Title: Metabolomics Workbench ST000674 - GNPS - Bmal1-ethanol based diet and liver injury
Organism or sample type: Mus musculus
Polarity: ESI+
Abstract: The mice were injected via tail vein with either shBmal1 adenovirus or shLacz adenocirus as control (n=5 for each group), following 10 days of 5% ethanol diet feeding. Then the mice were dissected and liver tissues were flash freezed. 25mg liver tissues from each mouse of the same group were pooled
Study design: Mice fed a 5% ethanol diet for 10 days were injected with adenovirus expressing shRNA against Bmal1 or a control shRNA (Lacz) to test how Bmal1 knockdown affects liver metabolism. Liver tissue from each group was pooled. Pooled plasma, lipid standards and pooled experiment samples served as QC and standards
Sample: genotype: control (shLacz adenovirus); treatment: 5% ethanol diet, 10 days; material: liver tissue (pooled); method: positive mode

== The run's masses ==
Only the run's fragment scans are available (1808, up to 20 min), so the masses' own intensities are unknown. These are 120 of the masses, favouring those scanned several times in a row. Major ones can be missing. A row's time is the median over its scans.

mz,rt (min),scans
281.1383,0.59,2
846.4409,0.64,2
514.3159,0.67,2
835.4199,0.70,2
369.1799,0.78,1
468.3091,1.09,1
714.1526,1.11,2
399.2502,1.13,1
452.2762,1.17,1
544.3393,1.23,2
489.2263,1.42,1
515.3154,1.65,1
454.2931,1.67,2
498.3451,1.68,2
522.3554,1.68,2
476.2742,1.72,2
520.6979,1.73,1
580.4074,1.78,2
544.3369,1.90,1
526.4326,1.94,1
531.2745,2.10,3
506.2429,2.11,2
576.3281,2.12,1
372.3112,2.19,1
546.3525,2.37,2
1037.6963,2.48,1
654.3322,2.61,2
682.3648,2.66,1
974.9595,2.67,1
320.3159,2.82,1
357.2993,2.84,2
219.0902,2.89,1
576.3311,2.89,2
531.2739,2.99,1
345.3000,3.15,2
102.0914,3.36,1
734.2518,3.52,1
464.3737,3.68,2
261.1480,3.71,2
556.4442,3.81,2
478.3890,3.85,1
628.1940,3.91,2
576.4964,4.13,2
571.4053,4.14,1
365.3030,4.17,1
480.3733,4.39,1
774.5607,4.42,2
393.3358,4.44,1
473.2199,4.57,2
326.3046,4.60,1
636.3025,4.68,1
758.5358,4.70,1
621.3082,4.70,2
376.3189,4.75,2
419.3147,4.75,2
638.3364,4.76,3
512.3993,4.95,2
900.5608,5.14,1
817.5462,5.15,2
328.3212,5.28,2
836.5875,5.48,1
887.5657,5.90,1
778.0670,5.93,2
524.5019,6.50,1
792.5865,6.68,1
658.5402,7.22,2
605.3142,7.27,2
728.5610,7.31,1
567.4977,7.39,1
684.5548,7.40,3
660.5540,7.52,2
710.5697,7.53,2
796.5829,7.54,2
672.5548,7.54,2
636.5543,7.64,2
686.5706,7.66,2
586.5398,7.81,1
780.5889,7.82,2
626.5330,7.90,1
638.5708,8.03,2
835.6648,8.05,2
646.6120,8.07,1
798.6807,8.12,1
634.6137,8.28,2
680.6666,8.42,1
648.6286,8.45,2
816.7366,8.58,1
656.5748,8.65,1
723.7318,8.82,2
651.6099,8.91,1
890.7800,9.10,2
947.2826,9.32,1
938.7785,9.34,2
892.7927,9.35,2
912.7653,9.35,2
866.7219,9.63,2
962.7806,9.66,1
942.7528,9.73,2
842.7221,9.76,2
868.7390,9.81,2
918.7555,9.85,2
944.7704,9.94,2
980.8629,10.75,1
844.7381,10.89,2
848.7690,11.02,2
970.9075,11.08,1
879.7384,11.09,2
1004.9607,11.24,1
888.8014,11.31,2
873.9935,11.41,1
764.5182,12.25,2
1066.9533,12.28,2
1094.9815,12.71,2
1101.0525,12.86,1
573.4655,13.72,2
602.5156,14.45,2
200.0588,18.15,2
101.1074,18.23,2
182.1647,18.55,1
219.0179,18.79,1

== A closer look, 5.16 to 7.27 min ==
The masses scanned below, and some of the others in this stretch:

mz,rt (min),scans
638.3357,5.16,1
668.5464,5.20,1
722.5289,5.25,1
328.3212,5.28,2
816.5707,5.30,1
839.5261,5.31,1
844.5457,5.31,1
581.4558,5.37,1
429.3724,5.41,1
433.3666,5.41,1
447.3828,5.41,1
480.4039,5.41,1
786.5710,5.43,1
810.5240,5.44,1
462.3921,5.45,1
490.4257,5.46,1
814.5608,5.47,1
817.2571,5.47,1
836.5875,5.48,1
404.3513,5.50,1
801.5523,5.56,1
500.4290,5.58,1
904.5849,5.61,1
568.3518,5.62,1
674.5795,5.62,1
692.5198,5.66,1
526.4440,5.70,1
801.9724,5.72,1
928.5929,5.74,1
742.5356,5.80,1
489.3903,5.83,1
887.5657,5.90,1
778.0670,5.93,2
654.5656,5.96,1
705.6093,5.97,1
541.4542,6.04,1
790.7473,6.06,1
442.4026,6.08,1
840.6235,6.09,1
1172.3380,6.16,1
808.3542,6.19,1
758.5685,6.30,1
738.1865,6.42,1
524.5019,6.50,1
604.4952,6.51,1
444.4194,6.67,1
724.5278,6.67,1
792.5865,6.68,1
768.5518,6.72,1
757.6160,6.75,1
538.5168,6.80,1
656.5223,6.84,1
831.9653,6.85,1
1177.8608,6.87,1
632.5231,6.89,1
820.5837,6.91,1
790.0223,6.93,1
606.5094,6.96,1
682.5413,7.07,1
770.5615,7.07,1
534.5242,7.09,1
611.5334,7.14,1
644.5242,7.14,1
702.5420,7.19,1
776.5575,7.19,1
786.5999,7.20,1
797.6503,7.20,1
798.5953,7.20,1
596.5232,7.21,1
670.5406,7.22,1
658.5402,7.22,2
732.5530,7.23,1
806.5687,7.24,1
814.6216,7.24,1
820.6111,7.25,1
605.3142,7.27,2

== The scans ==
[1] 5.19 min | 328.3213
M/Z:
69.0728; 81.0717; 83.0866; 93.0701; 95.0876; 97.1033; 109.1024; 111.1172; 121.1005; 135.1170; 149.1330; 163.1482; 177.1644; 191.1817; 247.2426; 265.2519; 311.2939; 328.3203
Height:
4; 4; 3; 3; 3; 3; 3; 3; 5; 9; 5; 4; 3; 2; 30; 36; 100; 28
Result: Assigned product ions: 311.2939 C20H39O2+, 265.2519 C18H33O+. Likely the lipid FA 18:1 ethyl ester (C20H38O2, [M+NH4]+).

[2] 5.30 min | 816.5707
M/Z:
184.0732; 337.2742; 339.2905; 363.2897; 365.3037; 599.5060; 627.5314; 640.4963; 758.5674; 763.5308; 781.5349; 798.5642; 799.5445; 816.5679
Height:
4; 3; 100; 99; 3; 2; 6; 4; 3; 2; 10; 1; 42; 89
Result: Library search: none. No formula scored well. Losses from the precursor: NH3 to 799.5445, H2O + NH3 to 781.5349.

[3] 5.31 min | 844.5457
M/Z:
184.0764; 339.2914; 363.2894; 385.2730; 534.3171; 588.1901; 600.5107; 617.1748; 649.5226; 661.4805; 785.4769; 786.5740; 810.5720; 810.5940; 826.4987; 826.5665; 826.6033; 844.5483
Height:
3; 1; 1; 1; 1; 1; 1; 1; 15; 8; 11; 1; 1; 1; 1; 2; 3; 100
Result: Peaks explained: 785.4769 C43H71NaO9P+, 339.2914 C21H39O3+, 184.0764 C12H10NO+. Best ion formula, uncertain: C46H80NNaO9P+.

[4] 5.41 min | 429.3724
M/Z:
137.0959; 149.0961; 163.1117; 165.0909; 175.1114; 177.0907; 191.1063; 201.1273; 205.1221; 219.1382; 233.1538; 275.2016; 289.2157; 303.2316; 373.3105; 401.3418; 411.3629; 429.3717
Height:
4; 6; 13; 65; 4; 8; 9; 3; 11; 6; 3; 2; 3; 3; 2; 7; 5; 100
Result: Fragment formulas: 205.1221 C13H17O2+, 191.1063 C12H15O2+, 165.0909 C10H13O2+, 163.1117 C11H15O+. The ion is C29H49O2+. Class: Prenol lipids.

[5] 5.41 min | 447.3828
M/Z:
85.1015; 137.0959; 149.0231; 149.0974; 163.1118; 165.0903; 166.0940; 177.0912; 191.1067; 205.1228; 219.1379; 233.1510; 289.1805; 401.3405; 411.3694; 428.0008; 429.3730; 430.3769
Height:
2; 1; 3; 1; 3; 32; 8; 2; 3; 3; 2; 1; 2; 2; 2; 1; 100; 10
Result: Fragment formulas: 429.3730 C29H49O2+, 165.0903 C10H13O2+. The ion is C29H51O3+. Class: Prenol lipids.

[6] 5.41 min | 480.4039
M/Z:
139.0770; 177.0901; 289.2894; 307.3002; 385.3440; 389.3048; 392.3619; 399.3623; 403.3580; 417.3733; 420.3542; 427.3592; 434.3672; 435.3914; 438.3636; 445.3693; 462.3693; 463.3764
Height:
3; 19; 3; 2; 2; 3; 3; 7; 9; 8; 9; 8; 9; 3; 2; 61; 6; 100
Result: Fragments: 463.3764 C29H51O4+, 445.3693 C29H49O3+. The ion is C29H54NO4+.

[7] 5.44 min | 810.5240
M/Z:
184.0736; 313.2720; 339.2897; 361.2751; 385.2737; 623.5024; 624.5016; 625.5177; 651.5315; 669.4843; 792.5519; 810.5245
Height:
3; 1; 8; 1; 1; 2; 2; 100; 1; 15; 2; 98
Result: Fragments: 669.4843 C38H70O7P+, 339.2897 C21H39O3+. [M+H]+ of PS 38:5, C44H76NO10P (rule-based lipid annotation). Sum composition; the individual chains are not resolved.

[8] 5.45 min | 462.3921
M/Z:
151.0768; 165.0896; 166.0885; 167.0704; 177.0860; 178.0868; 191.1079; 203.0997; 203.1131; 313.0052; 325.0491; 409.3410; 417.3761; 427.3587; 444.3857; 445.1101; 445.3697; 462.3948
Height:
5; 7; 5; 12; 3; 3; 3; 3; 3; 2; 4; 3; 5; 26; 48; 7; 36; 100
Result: Assigned ions: 445.3697 C29H49O3+, 444.3857 C29H50NO2+, 427.3587 C29H47O2+, 167.0704 C9H11O3+. The ion is C29H52NO3+.

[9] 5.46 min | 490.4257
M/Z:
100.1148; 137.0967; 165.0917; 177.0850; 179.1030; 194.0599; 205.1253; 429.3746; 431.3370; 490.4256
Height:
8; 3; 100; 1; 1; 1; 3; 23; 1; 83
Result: Assigned ions: 429.3746 C29H49O2+, 165.0917 C10H13O2+. The ion is C31H56NO3+. Class: Prenol lipids.

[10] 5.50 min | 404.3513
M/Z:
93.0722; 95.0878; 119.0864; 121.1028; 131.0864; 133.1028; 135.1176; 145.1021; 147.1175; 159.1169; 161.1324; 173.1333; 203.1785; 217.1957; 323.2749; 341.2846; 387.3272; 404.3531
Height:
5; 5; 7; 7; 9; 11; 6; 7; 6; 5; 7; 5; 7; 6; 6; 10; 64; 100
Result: Peaks explained: 387.3272 C26H43O2+, 341.2846 C24H37O+, 161.1324 C12H17+, 145.1021 C11H13+, 131.0864 C10H11+, 119.0864 C9H11+. Precursor ion composition C26H46NO2+; no structure assigned.

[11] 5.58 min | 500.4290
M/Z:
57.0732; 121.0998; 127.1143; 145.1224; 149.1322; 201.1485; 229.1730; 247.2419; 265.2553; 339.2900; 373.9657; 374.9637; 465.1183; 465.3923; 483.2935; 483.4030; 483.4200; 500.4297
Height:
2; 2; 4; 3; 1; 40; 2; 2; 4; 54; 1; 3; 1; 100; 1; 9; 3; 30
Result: Assigned ions: 465.3923 C29H53O4+, 339.2900 C21H39O3+. DG 8:0_18:1, C29H54O5, [M+NH4]+; diacylglycerol by its class-specific fragments.

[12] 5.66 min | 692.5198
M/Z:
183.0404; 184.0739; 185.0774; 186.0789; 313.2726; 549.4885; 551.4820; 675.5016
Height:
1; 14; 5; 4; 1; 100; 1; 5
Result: Assigned product ions: 549.4885 C35H65O4+, 184.0739 C5H15NO4P+. C37H75NO8P+; most likely C37H71O8P as [M+NH4]+. No structure assigned. Class: Glycerophospholipids.
Candidates for C37H71O8P [M+NH4]+, with the chance of each: 18% CCCCCCCCC=CCCCCCCCC(=O)OC(COC(=O)CCCCCCCCCCCCC)COP(=O)(O)OCC | 15% CCCCCCC=CCCCCCCCC(=O)OC(COC(=O)CCCCCCCCCCCCCCC)COP(=O)(O)OCC | 8% CCCCCCCC=CCCCCCCCC(=O)OC(COC(=O)CCCCCCCCCCCCCC)COP(=O)(O)OCC | 4% CCCCCCCCC=CCCCCCCCCCC(=O)OC(COC(=O)CCCCCCCCCCC)COP(=O)(O)OCC | 4% CCCCCC=CCCCCCCCC(=O)OC(COC(=O)CCCCCCCCCCCCCCCC)COP(=O)(O)OCC | 51% none of these

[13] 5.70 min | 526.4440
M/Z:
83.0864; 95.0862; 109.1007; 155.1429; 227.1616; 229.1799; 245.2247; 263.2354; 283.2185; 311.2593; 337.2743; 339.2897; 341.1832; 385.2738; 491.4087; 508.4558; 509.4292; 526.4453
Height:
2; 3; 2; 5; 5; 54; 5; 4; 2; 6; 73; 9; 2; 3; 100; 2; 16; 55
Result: Assigned ions: 491.4087 C31H55O4+, 339.2897 C21H39O3+, 337.2743 C21H37O3+, 311.2593 C19H35O3+, 229.1799 C13H25O3+, 155.1429 C10H19O+. DG 10:0_18:2, C31H56O5, [M+NH4]+; diacylglycerol by its class-specific fragments. Double-bond positions are not determined.

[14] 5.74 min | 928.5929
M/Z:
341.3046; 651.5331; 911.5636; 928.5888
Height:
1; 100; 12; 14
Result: A weak lead: PI 40:6, C49H83O13P, [M+NH4]+.

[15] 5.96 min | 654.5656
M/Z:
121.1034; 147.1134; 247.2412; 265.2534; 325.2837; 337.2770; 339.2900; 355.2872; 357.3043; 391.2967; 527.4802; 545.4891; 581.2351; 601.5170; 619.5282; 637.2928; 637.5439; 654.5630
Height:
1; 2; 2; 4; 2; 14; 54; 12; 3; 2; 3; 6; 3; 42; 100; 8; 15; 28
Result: Assigned product ions: 619.5282 C39H71O5+, 339.2900 C21H39O3+. Best ion formula, uncertain: C39H76NO6+.

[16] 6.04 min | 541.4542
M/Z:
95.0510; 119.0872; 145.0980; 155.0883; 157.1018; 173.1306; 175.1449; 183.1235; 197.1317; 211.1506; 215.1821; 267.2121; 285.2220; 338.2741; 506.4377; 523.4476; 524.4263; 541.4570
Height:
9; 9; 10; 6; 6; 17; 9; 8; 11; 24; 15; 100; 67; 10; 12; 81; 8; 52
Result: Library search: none. No formula scored well. Losses from the precursor: H2O to 523.4476. Low-mass fragments fit 157.1018 C12H13+.

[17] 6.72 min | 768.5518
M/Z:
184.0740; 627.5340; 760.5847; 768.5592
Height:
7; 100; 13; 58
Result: Assigned product ions: 627.5340 C41H71O4+, 184.0740 C5H15NO4P+. Best ion formula, uncertain: C43H79NO8P+. Class: Glycerophospholipids.

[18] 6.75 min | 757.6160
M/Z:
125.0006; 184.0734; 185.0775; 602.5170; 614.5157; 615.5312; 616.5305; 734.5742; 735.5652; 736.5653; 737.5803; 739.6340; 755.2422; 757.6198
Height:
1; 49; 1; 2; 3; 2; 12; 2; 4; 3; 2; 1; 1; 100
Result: A weak lead: SM 38:2;O2, C43H85N2O6P, [M+H]+. This scan alone may not settle the call.

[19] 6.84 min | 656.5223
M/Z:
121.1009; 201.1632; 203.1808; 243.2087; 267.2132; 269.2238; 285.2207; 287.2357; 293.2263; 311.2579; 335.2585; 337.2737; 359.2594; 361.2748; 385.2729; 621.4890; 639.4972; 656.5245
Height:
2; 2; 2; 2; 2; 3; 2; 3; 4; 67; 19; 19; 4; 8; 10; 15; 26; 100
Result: Assigned product ions: 639.4972 C41H67O5+, 621.4890 C41H65O4+, 385.2729 C25H37O3+, 337.2737 C21H37O3+, 335.2585 C21H35O3+, 311.2579 C19H35O3+. DG 38:7, C41H66O5, [M+NH4]+; diacylglycerol by its class-specific fragments. Sum composition; the individual chains are not resolved.

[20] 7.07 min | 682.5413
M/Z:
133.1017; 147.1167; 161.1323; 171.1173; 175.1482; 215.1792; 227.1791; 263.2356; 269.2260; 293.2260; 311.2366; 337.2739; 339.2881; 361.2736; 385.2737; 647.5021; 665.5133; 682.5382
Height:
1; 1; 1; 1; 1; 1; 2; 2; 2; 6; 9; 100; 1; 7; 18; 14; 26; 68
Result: Assigned ions: 665.5133 C43H69O5+, 647.5021 C43H67O4+, 385.2737 C25H37O3+, 361.2736 C23H37O3+, 337.2739 C21H37O3+, 311.2366 C22H31O+. DG 40:8, C43H68O5, [M+NH4]+; diacylglycerol by its class-specific fragments.

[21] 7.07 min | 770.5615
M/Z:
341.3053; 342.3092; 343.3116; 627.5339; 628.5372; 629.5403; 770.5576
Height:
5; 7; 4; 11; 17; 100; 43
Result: Likely the lipid PE 38:4 (C43H78NO8P, [M+H]+). What was isolated is the M+2 isotope of that ion.

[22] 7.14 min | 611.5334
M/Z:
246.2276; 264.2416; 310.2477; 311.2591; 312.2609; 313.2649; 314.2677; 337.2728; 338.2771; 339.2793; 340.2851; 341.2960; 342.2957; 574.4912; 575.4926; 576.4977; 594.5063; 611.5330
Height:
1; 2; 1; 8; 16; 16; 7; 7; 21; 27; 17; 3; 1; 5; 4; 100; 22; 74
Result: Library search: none. No formula scored well. Losses from the precursor: NH3 to 594.5063, H2O + NH3 to 576.4977.

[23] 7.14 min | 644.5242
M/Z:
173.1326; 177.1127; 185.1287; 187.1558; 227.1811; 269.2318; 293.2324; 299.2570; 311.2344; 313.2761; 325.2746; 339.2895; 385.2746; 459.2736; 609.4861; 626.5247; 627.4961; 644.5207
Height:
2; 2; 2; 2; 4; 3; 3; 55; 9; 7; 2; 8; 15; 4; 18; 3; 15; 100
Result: Peaks explained: 627.4961 C40H67O5+, 609.4861 C40H65O4+, 299.2570 C18H35O3+. Fragments are those of a diacylglycerol. Mass fits DG 15:0_22:6, C40H66O5, as [M+NH4]+.

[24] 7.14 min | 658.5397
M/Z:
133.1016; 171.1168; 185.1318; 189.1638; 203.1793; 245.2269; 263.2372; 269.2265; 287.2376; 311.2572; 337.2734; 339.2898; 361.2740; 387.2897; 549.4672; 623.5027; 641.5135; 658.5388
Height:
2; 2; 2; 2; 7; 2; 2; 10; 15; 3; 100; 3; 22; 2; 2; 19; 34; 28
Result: [M+NH4]+ of DG 18:2_20:4, C41H68O5 (rule-based lipid annotation).

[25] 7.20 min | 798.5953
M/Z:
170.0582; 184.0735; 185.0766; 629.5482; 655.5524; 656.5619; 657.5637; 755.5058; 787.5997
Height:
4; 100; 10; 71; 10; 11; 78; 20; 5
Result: Peaks explained: 656.5619 C42H74NO4+, 629.5482 C41H73O4+, 184.0735 C5H15NO4P+. The ion is C45H85NO8P+. Class: Glycerophospholipids.

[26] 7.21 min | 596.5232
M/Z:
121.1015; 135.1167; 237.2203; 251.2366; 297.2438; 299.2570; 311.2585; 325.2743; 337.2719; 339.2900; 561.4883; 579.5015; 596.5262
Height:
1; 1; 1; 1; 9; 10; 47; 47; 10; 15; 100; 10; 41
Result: Peaks explained: 579.5015 C36H67O5+, 561.4883 C36H65O4+, 339.2900 C21H39O3+, 325.2743 C20H37O3+, 311.2585 C19H35O3+, 299.2570 C18H35O3+. Lipid: DG 16:1_17:1 (C36H66O5, [M+NH4]+). Double-bond positions are not determined.

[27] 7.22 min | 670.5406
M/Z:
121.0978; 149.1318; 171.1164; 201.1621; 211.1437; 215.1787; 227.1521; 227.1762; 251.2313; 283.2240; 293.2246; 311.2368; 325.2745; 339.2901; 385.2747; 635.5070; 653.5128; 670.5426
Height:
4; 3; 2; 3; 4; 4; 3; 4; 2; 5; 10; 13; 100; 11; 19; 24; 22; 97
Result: Assigned product ions: 653.5128 C42H69O5+, 635.5070 C42H67O4+, 325.2745 C20H37O3+. [M+NH4]+ of DG 17:1_22:6, C42H68O5 (rule-based lipid annotation).

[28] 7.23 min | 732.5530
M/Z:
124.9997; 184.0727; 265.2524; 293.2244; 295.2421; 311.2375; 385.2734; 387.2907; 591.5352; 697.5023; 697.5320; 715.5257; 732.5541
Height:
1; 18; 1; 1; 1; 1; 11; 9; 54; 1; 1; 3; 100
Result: Fragment formulas: 591.5352 C38H71O4+, 387.2907 C25H39O3+, 184.0727 C5H15NO4P+. The ion is C40H79NO8P+. Class: Glycerophospholipids.

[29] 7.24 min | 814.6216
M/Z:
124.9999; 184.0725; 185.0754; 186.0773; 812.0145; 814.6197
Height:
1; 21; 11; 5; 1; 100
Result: Likely the lipid PC 38:3 (C46H86NO8P, [M+H]+). What was isolated is the M+2 isotope of that ion.

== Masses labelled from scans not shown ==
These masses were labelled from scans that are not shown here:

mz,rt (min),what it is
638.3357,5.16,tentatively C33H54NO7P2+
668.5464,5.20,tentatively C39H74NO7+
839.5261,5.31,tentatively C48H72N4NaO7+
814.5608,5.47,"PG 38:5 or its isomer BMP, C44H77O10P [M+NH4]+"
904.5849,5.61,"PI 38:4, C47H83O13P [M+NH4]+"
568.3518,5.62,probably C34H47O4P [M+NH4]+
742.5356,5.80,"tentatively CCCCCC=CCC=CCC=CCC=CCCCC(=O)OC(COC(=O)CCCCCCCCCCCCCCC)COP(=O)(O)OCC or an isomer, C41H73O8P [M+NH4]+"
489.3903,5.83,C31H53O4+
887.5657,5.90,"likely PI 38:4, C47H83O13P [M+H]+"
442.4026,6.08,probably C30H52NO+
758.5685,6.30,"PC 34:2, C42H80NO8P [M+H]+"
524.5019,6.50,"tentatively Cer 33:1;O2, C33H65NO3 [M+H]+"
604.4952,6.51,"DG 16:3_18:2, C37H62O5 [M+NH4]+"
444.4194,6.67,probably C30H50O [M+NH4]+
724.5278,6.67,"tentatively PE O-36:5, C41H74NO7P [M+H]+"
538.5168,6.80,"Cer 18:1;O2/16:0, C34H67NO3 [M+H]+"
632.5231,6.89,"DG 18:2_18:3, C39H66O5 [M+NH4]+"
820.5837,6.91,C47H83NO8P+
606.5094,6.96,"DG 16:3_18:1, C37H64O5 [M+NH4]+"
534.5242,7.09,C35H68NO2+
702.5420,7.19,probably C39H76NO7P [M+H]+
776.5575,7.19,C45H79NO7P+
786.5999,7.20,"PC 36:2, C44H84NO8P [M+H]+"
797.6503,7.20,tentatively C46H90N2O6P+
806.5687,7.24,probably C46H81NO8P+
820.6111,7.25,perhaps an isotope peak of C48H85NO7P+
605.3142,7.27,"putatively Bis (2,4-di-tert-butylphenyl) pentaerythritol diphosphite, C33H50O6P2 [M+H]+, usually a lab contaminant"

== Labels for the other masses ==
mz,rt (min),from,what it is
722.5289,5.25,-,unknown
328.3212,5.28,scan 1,"likely FA 18:1 ethyl ester, C20H38O2 [M+NH4]+"
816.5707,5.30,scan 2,unknown
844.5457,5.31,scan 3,tentatively C46H80NNaO9P+
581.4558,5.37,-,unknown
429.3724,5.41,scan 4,C29H49O2+
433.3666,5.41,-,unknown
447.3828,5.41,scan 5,C29H51O3+
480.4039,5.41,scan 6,C29H54NO4+
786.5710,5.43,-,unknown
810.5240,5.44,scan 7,"PS 38:5, C44H76NO10P [M+H]+"
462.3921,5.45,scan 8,C29H52NO3+
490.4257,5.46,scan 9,C31H56NO3+
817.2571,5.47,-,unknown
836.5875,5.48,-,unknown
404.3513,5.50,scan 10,C26H46NO2+
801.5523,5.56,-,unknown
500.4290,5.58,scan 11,"DG 8:0_18:1, C29H54O5 [M+NH4]+"
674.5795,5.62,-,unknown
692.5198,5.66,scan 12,probably C37H71O8P [M+NH4]+
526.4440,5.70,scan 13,"DG 10:0_18:2, C31H56O5 [M+NH4]+"
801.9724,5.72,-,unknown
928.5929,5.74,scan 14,"tentatively PI 40:6, C49H83O13P [M+NH4]+"
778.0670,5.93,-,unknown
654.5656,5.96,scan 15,tentatively C39H76NO6+
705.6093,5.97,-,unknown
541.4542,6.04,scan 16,unknown
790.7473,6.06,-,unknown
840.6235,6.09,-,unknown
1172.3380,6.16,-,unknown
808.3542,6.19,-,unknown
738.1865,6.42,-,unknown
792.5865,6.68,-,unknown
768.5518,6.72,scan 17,tentatively C43H79NO8P+
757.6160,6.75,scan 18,"tentatively SM 38:2;O2, C43H85N2O6P [M+H]+"
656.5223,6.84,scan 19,"DG 38:7, C41H66O5 [M+NH4]+"
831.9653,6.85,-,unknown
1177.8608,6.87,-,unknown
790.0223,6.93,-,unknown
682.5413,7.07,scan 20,"DG 40:8, C43H68O5 [M+NH4]+"
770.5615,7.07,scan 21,perhaps an isotope peak of C43H79NO8P+
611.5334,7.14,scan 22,unknown
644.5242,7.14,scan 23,"DG 15:0_22:6, C40H66O5 [M+NH4]+"
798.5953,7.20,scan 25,C45H85NO8P+
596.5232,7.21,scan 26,"DG 16:1_17:1, C36H66O5 [M+NH4]+"
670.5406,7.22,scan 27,"DG 17:1_22:6, C42H68O5 [M+NH4]+"
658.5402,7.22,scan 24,"DG 18:2_20:4, C41H68O5 [M+NH4]+"
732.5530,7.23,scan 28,C40H79NO8P+
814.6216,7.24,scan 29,perhaps an isotope peak of C46H87NO8P+